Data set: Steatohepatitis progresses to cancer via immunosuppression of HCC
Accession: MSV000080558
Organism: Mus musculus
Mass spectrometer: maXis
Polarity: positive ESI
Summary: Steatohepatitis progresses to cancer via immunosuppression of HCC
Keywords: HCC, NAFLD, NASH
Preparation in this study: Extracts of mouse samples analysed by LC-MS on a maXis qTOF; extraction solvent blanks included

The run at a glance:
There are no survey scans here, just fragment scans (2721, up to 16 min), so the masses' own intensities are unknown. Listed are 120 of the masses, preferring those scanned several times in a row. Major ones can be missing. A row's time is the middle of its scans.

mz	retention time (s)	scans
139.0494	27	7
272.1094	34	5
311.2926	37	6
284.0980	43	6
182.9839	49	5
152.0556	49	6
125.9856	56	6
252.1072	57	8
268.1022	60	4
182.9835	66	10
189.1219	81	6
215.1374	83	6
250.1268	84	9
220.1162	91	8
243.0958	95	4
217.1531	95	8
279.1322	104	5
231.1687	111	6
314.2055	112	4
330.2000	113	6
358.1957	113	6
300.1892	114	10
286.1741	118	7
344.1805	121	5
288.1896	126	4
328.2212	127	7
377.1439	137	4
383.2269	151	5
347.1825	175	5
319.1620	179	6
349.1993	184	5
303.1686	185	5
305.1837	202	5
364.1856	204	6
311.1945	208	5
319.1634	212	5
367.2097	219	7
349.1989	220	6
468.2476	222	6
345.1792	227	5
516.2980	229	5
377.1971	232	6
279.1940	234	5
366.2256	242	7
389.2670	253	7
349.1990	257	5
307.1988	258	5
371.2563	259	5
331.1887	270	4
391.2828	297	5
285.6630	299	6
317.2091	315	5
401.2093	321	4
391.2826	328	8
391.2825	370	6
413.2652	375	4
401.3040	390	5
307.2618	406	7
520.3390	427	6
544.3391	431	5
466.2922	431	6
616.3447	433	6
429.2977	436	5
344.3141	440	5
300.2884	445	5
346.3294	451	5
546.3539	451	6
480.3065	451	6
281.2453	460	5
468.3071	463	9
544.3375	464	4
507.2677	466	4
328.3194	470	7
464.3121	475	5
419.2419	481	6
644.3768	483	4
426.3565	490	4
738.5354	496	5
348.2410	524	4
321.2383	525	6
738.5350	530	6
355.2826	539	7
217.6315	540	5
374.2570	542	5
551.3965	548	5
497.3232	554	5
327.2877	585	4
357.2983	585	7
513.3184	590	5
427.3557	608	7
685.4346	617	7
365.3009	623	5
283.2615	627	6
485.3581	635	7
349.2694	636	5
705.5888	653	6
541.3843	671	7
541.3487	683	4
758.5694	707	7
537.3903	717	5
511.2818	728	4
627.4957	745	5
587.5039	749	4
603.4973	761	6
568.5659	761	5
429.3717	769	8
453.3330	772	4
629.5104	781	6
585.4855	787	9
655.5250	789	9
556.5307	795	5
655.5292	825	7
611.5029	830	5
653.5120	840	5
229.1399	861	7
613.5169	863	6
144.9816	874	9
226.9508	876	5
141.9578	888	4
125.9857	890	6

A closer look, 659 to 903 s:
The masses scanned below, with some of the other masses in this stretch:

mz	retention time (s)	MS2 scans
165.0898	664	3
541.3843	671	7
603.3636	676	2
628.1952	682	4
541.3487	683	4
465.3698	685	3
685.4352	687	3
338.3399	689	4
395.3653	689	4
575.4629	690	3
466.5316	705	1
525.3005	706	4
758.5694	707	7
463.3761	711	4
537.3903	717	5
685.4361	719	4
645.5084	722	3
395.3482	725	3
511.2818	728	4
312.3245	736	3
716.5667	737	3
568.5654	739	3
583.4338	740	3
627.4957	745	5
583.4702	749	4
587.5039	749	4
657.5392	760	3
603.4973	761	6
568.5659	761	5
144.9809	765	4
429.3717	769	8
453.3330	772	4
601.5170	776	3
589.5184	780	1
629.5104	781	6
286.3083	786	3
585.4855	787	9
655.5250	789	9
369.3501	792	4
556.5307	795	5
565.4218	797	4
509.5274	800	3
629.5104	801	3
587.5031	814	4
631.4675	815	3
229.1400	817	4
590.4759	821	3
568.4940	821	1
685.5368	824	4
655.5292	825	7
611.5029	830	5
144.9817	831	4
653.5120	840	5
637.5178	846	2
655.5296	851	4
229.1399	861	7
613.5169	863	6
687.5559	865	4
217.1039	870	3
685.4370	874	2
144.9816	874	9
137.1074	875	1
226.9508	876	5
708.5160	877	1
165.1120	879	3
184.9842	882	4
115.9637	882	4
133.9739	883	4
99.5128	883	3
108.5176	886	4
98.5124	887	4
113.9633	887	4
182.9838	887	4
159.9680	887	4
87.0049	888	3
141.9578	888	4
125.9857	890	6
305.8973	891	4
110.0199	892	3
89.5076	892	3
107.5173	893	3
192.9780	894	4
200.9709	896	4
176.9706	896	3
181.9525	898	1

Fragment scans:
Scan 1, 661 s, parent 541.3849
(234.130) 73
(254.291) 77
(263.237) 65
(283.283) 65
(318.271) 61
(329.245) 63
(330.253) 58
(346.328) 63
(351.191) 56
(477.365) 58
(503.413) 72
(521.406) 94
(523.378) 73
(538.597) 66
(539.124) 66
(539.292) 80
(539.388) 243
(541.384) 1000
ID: Mass differences fit H2O to 523.378, CH2O2 + H2O to 477.365.

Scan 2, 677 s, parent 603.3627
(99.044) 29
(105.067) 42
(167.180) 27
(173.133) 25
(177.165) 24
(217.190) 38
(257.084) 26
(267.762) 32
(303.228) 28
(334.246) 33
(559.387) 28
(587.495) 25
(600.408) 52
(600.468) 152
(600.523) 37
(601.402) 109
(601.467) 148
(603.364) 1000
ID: By mass alone: 167.180 C12H23+.

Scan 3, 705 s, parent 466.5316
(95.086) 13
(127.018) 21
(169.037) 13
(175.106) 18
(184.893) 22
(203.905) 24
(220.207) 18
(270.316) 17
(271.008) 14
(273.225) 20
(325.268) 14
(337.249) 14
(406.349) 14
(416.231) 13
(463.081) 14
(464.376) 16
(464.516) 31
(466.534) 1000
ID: Tentative composition C32H68N+.

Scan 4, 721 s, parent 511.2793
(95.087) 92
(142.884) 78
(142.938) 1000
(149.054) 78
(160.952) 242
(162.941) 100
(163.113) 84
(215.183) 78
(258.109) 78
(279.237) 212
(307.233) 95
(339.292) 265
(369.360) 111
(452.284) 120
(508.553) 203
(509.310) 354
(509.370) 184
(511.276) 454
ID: Tentative composition C27H44O7P+. The call may need more than this one scan. Some main peaks are unassigned, so the spectrum may be mixed.

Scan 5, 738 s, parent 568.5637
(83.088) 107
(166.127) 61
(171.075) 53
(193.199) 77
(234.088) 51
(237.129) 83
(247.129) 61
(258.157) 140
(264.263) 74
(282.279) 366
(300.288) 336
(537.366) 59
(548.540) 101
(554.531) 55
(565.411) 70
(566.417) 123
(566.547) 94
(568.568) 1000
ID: Tentative composition C36H74NO3+.

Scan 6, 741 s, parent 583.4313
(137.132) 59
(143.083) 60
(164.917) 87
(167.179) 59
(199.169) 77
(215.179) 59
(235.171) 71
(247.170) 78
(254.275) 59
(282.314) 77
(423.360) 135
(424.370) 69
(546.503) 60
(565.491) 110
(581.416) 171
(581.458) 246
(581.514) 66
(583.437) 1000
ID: By mass alone: 167.179 C12H23+.

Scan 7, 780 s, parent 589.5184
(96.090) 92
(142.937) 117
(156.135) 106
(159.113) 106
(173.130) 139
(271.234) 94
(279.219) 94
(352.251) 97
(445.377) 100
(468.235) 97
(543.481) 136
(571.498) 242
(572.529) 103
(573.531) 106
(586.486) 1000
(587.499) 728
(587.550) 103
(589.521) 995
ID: Tentative composition C38H69O4+. A better scan would help confirm this.

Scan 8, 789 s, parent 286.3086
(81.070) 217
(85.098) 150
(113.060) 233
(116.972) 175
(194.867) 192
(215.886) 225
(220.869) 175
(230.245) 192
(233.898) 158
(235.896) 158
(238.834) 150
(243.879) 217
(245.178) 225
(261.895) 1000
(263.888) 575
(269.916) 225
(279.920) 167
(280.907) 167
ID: Mass differences fit C4H8 to 230.245. By mass alone: 81.070 C6H9+.

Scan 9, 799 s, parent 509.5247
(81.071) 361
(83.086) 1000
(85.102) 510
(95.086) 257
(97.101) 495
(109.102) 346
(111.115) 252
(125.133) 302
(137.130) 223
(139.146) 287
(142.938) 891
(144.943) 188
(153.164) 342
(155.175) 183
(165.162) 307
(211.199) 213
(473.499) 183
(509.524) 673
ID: Tentative composition C34H69O2+. A better scan would help confirm this. Estimated probability 0.74.

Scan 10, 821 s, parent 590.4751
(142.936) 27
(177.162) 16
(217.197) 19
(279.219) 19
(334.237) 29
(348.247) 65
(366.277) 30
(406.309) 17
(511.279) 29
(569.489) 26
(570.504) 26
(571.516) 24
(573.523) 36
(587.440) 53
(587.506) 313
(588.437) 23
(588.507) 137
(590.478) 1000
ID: Tentative composition C36H64NO5+. A better scan would help confirm this.

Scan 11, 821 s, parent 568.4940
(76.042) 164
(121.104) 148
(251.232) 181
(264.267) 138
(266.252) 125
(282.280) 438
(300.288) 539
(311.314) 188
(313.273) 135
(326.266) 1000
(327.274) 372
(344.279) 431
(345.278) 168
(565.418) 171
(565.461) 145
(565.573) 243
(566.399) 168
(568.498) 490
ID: Ion C34H66NO5+, likely [M+H]+ of C34H65NO5; structure open. A better scan would help confirm this. Estimated probability 0.92.

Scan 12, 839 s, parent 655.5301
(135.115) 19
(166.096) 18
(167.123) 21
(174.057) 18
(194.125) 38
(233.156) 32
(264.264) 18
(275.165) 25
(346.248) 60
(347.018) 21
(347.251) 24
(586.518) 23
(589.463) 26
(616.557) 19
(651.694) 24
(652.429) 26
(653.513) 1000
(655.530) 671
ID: Tentative composition C42H71O5+. A better scan would help confirm this.

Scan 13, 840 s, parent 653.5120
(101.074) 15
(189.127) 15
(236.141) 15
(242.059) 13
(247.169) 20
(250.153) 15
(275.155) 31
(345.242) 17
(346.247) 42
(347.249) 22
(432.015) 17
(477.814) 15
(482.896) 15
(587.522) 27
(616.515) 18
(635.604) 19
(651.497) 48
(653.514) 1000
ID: Tentative composition C40H70NaO5+. This ion alone may not settle the call.

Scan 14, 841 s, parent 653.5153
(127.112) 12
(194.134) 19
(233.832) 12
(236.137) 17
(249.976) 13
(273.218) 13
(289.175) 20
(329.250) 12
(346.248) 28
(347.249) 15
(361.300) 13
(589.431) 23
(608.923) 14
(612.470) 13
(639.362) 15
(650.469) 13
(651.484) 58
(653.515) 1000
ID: Tentative composition C40H70NaO5+. This ion alone may not settle the call.

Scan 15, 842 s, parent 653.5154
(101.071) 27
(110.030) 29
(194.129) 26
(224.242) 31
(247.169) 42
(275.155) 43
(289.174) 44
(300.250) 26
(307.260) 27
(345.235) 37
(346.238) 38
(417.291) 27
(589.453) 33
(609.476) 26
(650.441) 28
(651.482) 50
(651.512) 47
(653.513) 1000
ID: Tentative composition C40H70NaO5+. This ion alone may not settle the call.

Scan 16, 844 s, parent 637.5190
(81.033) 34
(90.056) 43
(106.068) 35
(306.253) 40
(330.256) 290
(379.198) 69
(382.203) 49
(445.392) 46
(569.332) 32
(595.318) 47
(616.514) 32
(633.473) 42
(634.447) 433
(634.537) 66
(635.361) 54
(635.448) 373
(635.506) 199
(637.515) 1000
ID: Tentative composition C40H70NaO4+. This ion alone may not settle the call.

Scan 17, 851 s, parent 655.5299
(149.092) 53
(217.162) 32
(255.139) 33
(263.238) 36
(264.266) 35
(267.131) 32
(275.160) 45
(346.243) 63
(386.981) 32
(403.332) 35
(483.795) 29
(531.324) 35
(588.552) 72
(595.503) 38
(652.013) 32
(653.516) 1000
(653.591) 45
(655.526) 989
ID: Tentative composition C40H72NaO5+. A better scan would help confirm this.

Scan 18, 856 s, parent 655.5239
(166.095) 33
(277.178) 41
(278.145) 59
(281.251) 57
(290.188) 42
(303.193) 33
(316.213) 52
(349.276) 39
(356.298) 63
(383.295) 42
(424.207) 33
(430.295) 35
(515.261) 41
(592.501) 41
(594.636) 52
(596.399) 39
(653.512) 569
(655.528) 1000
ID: Tentative composition C40H72NaO5+. A better scan would help confirm this.

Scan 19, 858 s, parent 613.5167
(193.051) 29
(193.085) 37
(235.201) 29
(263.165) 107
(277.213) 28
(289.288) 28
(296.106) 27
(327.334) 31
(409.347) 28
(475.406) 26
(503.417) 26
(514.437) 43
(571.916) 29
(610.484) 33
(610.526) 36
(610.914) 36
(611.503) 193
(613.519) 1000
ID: Tentative composition C40H69O4+. A better scan would help confirm this.

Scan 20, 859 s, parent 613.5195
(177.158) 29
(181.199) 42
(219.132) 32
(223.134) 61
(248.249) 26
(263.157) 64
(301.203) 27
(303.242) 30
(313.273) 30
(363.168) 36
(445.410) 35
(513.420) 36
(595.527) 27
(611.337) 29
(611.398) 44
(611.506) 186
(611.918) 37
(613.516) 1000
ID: Tentative composition C40H69O4+. A better scan would help confirm this.

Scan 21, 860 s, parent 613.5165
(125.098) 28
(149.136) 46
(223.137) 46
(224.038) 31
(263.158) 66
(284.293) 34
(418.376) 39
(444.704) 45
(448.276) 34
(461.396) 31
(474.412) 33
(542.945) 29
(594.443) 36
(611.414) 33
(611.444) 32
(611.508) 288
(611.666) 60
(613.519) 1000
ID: Tentative composition C40H69O4+. A better scan would help confirm this.

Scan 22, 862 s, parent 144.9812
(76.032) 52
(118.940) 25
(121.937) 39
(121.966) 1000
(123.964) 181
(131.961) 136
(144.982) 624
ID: Likely inorganic or metal-containing ion. Estimated probability 0.80.

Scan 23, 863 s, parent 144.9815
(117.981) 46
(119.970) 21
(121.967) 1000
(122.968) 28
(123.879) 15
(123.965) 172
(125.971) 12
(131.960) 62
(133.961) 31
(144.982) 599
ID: Likely inorganic or metal-containing ion. Estimated probability 0.80.

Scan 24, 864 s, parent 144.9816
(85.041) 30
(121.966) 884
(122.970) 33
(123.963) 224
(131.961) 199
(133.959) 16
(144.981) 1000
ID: Tentative composition C5H2N2NaS+. A better scan would help confirm this. Some main peaks are unassigned, so the spectrum may be mixed.

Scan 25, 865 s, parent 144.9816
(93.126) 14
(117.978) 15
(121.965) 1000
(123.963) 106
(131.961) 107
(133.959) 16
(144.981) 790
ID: Likely inorganic or metal-containing ion. Estimated probability 0.80.

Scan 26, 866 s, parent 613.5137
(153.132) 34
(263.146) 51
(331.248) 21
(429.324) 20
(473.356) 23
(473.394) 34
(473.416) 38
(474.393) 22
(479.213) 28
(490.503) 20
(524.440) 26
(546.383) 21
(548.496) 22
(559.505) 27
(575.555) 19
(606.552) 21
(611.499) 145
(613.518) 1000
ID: Tentative composition C40H69O4+. A better scan would help confirm this.

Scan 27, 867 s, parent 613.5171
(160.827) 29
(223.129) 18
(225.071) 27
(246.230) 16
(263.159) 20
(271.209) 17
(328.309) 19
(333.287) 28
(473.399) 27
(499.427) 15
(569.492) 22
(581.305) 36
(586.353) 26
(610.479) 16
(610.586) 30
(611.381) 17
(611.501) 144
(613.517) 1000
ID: Tentative composition C40H69O4+. A better scan would help confirm this.

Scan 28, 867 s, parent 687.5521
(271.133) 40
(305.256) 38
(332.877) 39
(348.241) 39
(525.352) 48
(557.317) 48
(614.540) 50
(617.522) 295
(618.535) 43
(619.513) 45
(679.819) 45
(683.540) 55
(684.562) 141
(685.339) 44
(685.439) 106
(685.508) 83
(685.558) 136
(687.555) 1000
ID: Unknown.

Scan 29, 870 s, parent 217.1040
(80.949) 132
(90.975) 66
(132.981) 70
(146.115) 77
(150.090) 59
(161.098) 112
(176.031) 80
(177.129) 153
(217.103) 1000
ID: Likely inorganic or metal-containing ion. A better scan would help confirm this. Estimated probability 0.78.

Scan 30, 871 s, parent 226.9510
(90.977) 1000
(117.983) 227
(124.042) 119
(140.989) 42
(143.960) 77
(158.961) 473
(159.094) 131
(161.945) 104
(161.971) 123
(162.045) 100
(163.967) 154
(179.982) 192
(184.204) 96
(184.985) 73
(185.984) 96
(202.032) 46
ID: Likely salt cluster ion. Estimated probability 0.80.

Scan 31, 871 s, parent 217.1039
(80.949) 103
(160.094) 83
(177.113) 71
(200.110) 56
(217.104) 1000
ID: Likely inorganic or metal-containing ion. A better scan would help confirm this. Estimated probability 0.78.

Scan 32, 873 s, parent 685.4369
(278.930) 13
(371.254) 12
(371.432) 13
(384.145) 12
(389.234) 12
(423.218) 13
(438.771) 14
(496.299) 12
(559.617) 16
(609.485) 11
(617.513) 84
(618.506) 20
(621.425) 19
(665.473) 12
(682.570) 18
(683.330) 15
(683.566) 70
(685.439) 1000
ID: Tentative composition C42H63NaO4P+. This ion alone may not settle the call.

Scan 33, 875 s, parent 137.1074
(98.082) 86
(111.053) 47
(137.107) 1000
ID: Ion C8H13N2+, likely [M+H]+ of C8H12N2; structure open. A better scan would help confirm this. Estimated probability 0.86.
Chance of each structure for C8H12N2 [M+H]+:
  2-ethyl-3,5-dimethylpyrazine, CCc1ncc(C)nc1C, p=0.30
  other, p=0.70

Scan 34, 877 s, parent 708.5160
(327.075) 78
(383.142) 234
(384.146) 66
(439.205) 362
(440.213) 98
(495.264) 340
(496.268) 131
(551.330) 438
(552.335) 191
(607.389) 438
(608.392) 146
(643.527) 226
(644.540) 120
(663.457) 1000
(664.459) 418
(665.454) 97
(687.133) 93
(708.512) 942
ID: Ranked ion formulas (unconfirmed): C37H75NO9P+ 0.20. Mass differences fit C2H7N to 663.457.

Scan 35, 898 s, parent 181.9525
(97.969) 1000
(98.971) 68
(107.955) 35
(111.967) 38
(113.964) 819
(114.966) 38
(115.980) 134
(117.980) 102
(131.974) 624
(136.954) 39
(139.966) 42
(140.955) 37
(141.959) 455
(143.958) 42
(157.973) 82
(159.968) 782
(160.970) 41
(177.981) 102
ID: Likely inorganic or metal-containing ion. Estimated probability 0.80.

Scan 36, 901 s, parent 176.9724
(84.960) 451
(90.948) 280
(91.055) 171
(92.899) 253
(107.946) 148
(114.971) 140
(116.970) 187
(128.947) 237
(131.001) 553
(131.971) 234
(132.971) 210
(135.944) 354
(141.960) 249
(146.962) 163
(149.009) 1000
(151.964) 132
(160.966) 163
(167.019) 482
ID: Tentative composition CH7O6P2+. A better scan would help confirm this. Some main peaks are unassigned, so the spectrum may be mixed.

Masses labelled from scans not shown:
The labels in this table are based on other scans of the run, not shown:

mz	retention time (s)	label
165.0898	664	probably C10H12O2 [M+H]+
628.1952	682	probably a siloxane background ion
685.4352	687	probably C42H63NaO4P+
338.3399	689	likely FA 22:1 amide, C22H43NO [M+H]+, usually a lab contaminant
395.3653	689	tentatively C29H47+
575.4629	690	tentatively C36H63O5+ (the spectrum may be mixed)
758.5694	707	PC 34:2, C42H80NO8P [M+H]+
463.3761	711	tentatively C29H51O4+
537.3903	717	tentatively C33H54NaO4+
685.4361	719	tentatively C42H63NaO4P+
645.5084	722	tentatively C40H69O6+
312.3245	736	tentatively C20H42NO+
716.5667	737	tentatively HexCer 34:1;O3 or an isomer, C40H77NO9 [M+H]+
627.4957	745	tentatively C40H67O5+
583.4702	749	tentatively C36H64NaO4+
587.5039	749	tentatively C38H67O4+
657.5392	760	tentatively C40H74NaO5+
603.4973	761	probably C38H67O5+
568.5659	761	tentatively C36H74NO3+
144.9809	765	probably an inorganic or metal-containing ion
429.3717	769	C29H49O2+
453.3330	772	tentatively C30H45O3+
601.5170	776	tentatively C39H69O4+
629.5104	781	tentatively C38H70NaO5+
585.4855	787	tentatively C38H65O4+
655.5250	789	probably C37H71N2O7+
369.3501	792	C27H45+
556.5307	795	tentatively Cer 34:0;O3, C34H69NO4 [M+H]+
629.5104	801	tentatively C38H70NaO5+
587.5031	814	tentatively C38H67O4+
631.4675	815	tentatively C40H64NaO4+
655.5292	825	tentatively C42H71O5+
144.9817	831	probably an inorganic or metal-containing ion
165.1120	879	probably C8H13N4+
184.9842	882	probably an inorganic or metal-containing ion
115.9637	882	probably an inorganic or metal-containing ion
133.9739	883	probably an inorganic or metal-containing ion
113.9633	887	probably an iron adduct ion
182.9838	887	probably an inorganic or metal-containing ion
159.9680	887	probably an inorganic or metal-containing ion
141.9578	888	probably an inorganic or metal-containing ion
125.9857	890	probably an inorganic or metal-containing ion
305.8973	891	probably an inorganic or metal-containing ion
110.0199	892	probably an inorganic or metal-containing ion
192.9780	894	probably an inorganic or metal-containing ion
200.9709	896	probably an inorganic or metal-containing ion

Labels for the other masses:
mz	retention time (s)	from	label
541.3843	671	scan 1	unknown
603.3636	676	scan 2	unknown
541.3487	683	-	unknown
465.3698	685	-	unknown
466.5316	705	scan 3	tentatively C32H68N+
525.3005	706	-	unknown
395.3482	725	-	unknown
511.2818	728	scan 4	tentatively C27H44O7P+ (the spectrum may be mixed)
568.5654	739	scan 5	tentatively C36H74NO3+
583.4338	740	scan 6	unknown
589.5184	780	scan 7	tentatively C38H69O4+
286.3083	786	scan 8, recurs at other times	unknown (perhaps background, or a peak's tail)
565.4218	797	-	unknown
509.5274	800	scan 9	tentatively C34H69O2+
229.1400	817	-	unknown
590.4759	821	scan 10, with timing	tentatively C36H64NO5+, though it may just be [M+Na]+ of the molecule that gives 568.4940 (C34H65NO5)
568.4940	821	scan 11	probably C34H65NO5 [M+H]+
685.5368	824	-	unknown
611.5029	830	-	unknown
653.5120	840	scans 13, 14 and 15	tentatively C40H70NaO5+
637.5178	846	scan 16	tentatively C40H70NaO4+
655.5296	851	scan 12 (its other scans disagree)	tentatively C42H71O5+
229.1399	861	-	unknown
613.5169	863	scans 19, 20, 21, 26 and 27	tentatively C40H69O4+
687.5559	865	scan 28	unknown
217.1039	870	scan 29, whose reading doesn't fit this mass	unknown
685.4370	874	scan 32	tentatively C42H63NaO4P+
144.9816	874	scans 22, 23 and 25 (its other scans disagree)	probably an inorganic or metal-containing ion
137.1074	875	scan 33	probably C8H12N2 [M+H]+
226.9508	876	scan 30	probably a salt cluster ion
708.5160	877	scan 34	unknown
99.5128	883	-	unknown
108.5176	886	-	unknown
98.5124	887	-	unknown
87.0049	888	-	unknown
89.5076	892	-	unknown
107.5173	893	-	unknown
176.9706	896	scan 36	tentatively CH7O6P2+ (the spectrum may be mixed)
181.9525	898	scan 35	probably an inorganic or metal-containing ion